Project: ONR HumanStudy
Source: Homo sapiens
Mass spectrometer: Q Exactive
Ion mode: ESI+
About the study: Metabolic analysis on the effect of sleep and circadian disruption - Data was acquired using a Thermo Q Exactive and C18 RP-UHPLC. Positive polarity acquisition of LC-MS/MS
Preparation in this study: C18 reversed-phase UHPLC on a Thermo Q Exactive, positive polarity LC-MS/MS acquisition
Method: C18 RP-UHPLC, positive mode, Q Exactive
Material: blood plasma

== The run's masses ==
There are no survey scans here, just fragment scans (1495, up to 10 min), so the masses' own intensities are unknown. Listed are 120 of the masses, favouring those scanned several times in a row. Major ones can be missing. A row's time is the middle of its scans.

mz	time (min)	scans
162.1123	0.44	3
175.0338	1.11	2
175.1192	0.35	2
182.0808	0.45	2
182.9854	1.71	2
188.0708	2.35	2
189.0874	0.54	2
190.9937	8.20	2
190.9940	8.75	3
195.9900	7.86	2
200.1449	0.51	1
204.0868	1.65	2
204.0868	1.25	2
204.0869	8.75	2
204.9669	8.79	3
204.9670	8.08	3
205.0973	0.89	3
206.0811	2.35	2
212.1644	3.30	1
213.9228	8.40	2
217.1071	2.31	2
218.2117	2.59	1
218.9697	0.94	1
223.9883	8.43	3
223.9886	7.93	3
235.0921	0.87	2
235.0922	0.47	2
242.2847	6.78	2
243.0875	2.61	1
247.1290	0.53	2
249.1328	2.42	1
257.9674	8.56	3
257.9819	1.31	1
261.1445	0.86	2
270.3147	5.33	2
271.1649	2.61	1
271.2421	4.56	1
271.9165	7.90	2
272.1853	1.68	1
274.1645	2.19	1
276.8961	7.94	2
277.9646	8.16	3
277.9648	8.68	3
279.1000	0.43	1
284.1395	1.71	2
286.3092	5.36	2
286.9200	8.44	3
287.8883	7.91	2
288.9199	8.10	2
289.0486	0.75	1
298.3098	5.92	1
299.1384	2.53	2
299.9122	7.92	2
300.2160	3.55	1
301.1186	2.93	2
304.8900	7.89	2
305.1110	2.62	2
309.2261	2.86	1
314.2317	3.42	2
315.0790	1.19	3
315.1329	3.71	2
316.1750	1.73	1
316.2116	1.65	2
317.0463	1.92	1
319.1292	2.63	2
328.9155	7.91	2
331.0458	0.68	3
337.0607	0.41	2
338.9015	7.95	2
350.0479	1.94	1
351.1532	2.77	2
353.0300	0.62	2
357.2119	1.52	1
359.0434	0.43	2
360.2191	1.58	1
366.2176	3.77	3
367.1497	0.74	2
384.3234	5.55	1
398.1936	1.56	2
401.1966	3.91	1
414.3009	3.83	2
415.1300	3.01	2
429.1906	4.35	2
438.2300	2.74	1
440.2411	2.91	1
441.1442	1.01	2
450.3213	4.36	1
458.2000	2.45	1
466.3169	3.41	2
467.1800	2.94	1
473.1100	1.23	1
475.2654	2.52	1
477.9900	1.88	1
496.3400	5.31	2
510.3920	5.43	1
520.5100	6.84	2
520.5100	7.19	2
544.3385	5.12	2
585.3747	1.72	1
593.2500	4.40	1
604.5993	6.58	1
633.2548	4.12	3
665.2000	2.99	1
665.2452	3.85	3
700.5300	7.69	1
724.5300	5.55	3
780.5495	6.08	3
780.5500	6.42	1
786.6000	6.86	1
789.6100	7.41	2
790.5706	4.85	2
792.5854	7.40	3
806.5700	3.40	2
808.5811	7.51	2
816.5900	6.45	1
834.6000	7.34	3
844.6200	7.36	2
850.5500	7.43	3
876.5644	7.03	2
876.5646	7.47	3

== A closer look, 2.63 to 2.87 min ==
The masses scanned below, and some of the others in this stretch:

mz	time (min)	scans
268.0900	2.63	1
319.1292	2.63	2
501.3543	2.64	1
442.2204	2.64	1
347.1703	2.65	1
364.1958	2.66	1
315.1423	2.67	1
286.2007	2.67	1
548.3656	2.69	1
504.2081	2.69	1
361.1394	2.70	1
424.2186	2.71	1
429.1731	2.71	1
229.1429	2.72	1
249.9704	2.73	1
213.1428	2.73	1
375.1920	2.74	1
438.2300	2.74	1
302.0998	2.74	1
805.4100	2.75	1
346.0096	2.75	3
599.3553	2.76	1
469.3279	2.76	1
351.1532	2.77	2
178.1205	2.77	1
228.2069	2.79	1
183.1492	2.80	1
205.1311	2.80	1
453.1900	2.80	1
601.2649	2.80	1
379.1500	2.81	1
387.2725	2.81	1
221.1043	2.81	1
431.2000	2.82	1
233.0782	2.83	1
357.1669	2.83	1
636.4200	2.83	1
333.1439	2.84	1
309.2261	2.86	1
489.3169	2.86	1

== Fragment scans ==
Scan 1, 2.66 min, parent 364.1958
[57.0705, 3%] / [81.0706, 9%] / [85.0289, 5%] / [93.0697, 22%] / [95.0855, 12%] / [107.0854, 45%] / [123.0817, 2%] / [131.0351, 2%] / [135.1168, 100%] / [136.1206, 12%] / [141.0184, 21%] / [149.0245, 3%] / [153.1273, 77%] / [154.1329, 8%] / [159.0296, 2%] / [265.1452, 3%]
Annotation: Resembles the [M+NH4]+ spectrum of 2-(hydroxymethyl)-6-(6-hydroxy-6-methyl-3-propan-2-ylcyclohex-3-en-1-yl)oxyoxane-3,4,5-triol (CC(C)C1=CCC(C)(O)C(OC2OC(CO)C(O)C(O)C2O)C1, m/z 350.2173); the precursor differs by +O -H2. Formula C16H26O8, [M+NH4]+. The formula is firmer than the structure.
Peaks: m/z 159.0296 C6H7O5+ | m/z 153.1273 C10H17O+ | m/z 141.0184 C6H5O4+ | m/z 135.1168 C10H15+ | m/z 107.0854 C8H11+ | m/z 95.0855 C7H11+ | m/z 93.0697 C7H9+ | m/z 85.0289 C4H5O2+ | m/z 81.0706 C6H9+ | m/z 57.0705 C4H9+

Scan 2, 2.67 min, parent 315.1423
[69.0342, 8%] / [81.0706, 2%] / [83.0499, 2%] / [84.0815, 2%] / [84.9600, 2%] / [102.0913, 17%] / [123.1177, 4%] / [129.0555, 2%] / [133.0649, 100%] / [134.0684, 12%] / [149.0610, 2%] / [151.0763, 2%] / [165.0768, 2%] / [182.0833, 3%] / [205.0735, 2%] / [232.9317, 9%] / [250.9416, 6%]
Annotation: C15H23O7+; most likely C15H22O7 as [M+H]+. No structure assigned. Confidence 0.95. Class: Benzene and substituted derivatives.
Peaks: m/z 133.0649 C9H9O+ | m/z 69.0342 C4H5O+
Structure candidates for C15H22O7 [M+H]+, most likely first: [(2S,3R,4R,5R)-2,3,4,5,6-pentahydroxyhexyl] 4-ethylbenzoate, CCc1ccc(C(=O)OCC(O)C(O)C(O)C(O)CO)cc1, p=0.35 | none of these, p=0.65

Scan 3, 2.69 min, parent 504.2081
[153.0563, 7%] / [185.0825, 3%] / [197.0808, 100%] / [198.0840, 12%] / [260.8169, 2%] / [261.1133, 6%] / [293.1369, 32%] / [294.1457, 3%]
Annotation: C22H34NO12+; most likely C22H30O12 as [M+NH4]+. No structure assigned. Confidence 0.99.
Peaks: m/z 293.1369 C16H21O5+ | m/z 261.1133 C15H17O4+ | m/z 197.0808 C10H13O4+

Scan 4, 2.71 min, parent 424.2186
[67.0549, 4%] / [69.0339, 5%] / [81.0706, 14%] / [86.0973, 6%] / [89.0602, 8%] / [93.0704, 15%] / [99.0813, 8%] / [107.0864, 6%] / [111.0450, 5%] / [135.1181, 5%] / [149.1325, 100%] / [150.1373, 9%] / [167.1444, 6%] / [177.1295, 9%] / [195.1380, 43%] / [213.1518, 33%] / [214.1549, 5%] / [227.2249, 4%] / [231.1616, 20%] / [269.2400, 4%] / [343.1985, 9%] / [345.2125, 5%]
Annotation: Composition C18H34NO10+; not identified further. Confidence 1.00.
Peaks: m/z 231.1616 C15H21NO+• | m/z 213.1518 C15H19N+• | m/z 195.1380 C12H19O2+ | m/z 149.1325 C11H17+ | m/z 111.0450 C6H7O2+ | m/z 107.0864 C8H11+ | m/z 99.0813 C6H11O+ | m/z 93.0704 C7H9+ | m/z 89.0602 C4H9O2+ | m/z 81.0706 C6H9+ | m/z 69.0339 C4H5O+ | m/z 67.0549 C5H7+

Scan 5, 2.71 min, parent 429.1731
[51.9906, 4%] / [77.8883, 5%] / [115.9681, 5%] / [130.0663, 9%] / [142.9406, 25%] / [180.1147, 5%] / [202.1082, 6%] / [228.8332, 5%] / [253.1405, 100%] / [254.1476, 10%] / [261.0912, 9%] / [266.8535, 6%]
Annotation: C18H30NaO10+; most likely C18H30O10 as [M+Na]+. No structure assigned. This ion alone may not settle the call. Confidence 0.93.
Peaks: m/z 253.1405 C12H22NaO4+

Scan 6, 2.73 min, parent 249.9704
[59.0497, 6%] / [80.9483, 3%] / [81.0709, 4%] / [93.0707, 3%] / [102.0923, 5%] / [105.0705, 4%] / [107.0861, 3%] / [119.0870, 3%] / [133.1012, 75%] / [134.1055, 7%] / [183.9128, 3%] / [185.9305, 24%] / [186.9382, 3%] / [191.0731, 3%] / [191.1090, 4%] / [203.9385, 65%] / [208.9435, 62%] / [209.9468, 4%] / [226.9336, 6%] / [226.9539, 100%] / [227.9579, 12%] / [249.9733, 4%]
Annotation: Reads as inorganic or metal-containing ion. A better scan would help confirm this. Confidence 0.78.

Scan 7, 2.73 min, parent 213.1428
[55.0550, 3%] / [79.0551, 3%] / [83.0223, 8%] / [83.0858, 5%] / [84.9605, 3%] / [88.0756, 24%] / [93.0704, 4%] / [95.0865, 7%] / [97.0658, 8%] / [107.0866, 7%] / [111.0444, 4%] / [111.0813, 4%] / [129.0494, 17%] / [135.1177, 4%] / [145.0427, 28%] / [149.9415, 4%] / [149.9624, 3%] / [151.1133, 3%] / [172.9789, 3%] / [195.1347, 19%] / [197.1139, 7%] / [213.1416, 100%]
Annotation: Low-mass fragments fit 93.0704 C7H9+, 83.0858 C6H11+, 79.0551 C6H7+, 55.0550 C4H7+. No confident formula. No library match.

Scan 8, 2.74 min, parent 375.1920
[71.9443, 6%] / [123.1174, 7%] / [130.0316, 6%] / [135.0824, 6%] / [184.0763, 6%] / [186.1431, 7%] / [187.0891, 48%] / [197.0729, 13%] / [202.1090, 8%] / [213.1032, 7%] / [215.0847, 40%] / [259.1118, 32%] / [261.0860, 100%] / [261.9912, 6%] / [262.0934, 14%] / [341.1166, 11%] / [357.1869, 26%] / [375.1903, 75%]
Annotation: Tentative composition C20H27N2O5+. A better scan would help confirm this. Confidence 0.67.
Peaks: m/z 375.1903 C20H27N2O5+ precursor | m/z 262.0934 C13H14N2O4+• | m/z 261.0860 C13H13N2O4+ | m/z 259.1118 C19H15O+ | m/z 215.0847 C17H11+ | m/z 213.1032 C13H13N2O+ | m/z 184.0763 C12H10NO+ | m/z 123.1174 C9H15+
Structure candidates for C20H26N2O5 [M+H]+, most likely first: CC(C)CC1(C(=O)O)NC(c2ccccc2O)C2C(=O)N(C(C)C)C(=O)C21, p=0.10 | none of these, p=0.90

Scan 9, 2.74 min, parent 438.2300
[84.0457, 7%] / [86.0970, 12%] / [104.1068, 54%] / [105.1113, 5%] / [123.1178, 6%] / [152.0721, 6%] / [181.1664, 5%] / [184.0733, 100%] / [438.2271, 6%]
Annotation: Low-mass fragments fit 104.1068 C5H14NO+, 86.0970 C5H12N+. No confident formula. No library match.

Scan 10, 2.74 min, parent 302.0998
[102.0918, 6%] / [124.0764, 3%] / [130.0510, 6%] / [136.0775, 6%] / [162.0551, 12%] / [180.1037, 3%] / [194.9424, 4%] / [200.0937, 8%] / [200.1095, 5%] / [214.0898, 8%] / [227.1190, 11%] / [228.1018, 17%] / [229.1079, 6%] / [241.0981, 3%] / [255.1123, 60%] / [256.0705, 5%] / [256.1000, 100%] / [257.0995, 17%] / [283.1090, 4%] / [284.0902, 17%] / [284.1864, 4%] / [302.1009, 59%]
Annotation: Precursor loses H2O to 284.0902. Low-mass fragments fit 102.0918 C5H12NO+. No confident formula. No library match.

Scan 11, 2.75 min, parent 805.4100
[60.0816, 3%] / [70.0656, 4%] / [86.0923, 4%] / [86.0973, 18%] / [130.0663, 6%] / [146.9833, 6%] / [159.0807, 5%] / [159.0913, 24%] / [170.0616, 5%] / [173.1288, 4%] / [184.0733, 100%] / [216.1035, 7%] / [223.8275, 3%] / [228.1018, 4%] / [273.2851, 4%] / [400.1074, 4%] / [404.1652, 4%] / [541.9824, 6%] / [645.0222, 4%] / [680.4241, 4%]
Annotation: Low-mass fragments fit 159.0913 C10H11N2+, 86.0973 C5H12N+. No confident formula. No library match.

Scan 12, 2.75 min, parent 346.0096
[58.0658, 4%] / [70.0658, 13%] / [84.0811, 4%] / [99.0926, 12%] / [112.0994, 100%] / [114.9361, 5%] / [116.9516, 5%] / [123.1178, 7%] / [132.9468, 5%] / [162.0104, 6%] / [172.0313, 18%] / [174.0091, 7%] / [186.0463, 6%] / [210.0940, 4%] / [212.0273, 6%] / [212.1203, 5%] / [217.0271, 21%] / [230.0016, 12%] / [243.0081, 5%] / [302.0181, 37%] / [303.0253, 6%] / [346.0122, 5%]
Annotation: Low-mass fragments fit 99.0926 C5H11N2+, 70.0658 C4H8N+. No confident formula. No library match.

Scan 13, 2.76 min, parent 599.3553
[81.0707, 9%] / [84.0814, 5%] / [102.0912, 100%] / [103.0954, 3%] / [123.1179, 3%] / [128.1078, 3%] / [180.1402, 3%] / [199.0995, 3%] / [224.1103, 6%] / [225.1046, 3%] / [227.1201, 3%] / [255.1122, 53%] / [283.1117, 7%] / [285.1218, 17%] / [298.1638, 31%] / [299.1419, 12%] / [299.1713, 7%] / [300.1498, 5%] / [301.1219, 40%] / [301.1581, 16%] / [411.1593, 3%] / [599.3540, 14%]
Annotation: Low-mass fragments fit 84.0814 C5H10N+, 81.0707 C6H9+. No confident formula. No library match.

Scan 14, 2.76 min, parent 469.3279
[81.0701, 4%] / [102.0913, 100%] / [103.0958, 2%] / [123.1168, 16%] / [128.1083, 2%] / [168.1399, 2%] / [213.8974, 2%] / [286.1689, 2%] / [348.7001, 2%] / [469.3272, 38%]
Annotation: Tentative composition C28H46NaO4+. This ion alone may not settle the call. Much of the strong signal is not assigned to this ion.

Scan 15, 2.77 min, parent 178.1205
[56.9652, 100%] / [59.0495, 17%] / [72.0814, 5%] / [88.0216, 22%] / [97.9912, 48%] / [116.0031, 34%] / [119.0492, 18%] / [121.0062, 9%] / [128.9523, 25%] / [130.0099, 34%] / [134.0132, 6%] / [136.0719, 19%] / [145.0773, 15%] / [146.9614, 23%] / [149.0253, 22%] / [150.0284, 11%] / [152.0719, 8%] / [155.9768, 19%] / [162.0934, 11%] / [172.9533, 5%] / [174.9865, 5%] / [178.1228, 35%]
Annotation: Composition C9H17NNaO+; not identified further. This ion alone may not settle the call. Much of the strong signal is not assigned to this ion.

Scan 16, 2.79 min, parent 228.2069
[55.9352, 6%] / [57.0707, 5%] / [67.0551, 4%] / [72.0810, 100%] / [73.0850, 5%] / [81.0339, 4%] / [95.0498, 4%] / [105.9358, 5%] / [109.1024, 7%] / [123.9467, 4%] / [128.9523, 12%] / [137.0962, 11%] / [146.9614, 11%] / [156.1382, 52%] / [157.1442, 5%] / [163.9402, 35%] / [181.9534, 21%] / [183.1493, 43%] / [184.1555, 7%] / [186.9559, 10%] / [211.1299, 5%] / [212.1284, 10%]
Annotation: Tentative composition C12H26N3O+. A better scan would help confirm this. Confidence 0.90.
Peaks: m/z 183.1493 C10H19N2O+ | m/z 156.1382 C9H18NO+ | m/z 95.0498 C6H7O+ | m/z 72.0810 C4H10N+ | m/z 67.0551 C5H7+ | m/z 57.0707 C4H9+

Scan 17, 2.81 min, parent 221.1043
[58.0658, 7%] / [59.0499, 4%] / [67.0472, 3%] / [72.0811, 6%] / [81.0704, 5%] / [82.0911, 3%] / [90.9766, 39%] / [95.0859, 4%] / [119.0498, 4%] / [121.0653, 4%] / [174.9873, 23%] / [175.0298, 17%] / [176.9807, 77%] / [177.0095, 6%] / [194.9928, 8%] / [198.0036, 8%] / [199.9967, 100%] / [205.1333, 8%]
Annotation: Tentative composition C10H18KN2O+. This ion alone may not settle the call. Much of the strong signal is not assigned to this ion.

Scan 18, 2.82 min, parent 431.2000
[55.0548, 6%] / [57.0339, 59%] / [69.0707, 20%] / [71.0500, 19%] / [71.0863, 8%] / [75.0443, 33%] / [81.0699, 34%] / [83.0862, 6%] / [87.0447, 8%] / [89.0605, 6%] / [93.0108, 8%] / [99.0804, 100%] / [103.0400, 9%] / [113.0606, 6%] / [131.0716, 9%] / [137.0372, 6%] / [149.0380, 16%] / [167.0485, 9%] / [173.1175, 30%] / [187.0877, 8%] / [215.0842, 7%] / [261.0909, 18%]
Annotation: Low-mass fragments fit 173.1175 C9H17O3+, 113.0606 C6H9O2+, 89.0605 C4H9O2+, 87.0447 C4H7O2+, 83.0862 C6H11+, 81.0699 C6H9+, 75.0443 C3H7O2+, 71.0863 C5H11+, 71.0500 C4H7O+, 69.0707 C5H9+, 57.0339 C3H5O+, 55.0548 C4H7+. Formula candidates: C23H31N2O4S+, score 0.40. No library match.

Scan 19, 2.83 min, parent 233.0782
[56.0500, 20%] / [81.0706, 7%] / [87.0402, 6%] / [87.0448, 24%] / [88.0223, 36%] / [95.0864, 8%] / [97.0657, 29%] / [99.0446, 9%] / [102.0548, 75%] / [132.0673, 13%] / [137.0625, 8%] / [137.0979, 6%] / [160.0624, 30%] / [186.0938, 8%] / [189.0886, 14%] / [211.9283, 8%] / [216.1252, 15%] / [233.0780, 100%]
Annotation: Composition C11H14NaO4+; not identified further. This ion alone may not settle the call.

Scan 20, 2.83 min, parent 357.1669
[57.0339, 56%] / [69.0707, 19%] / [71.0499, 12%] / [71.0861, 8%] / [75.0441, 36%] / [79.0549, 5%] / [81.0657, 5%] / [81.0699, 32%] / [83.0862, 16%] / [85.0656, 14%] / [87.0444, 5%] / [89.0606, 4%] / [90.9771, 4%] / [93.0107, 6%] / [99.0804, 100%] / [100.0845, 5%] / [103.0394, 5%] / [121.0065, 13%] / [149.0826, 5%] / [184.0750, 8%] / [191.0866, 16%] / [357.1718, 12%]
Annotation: Low-mass fragments fit 87.0444 C4H7O2+, 85.0656 C5H9O+, 83.0862 C6H11+, 81.0699 C6H9+, 79.0549 C6H7+, 75.0441 C3H7O2+, 71.0861 C5H11+, 71.0499 C4H7O+, 69.0707 C5H9+, 57.0339 C3H5O+. No confident formula. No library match.

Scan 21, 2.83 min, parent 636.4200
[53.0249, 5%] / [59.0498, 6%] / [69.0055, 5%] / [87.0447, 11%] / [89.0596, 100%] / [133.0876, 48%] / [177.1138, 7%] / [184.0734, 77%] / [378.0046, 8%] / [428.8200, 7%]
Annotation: Low-mass fragments fit 89.0596 C4H9O2+, 87.0447 C4H7O2+, 59.0498 C3H7O+. Formula candidates: C32H63NO9P+, score 0.09; C32H59N3NaO8+, score 0.09. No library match.

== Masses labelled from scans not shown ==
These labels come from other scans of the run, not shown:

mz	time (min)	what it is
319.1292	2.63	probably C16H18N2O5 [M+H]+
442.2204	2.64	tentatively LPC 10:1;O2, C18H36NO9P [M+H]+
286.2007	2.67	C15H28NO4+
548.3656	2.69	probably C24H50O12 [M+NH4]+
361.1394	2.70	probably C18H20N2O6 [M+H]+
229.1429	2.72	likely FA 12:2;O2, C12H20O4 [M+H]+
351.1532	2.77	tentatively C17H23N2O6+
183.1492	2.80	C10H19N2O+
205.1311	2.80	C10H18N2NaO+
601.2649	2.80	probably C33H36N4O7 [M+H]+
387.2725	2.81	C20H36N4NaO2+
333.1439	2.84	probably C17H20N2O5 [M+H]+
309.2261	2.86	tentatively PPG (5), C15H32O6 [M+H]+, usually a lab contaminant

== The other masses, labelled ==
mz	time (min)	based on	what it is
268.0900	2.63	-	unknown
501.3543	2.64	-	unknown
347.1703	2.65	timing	probably [M+H]+ of the molecule that gives 364.1958 (C16H26O8)
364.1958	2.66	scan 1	probably C16H26O8 [M+NH4]+
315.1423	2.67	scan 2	probably C15H22O7 [M+H]+
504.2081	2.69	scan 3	probably C22H30O12 [M+NH4]+
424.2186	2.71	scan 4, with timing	probably [M+NH4]+ of the molecule that gives 429.1731 (C18H30O10)
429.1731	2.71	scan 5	probably C18H30O10 [M+Na]+
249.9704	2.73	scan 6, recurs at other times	probably an inorganic or metal-containing ion (perhaps background, or a peak's tail)
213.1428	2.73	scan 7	unknown
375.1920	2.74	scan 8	tentatively C20H27N2O5+
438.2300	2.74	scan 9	unknown
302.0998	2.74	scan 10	unknown
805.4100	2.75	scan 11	unknown
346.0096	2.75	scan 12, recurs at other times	unknown (perhaps background, or a peak's tail)
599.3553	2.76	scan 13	unknown
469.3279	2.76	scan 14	tentatively C28H46NaO4+ (the spectrum may be mixed)
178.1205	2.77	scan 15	probably C9H17NNaO+ (the spectrum may be mixed)
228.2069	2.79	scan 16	tentatively C12H26N3O+
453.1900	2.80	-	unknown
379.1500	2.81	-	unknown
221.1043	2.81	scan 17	tentatively C10H18KN2O+ (the spectrum may be mixed)
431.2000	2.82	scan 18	unknown
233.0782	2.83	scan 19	probably C11H14NaO4+
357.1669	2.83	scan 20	unknown
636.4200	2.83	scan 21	unknown
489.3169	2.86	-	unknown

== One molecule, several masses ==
- At 2.66 min, 2 masses probably come from one molecule, C16H26O8: 364.1958 [M+NH4]+ and 347.1703 [M+H]+.
- At 2.71 min, 2 masses probably come from one molecule, C18H30O10: 429.1731 [M+Na]+ and 424.2186 [M+NH4]+.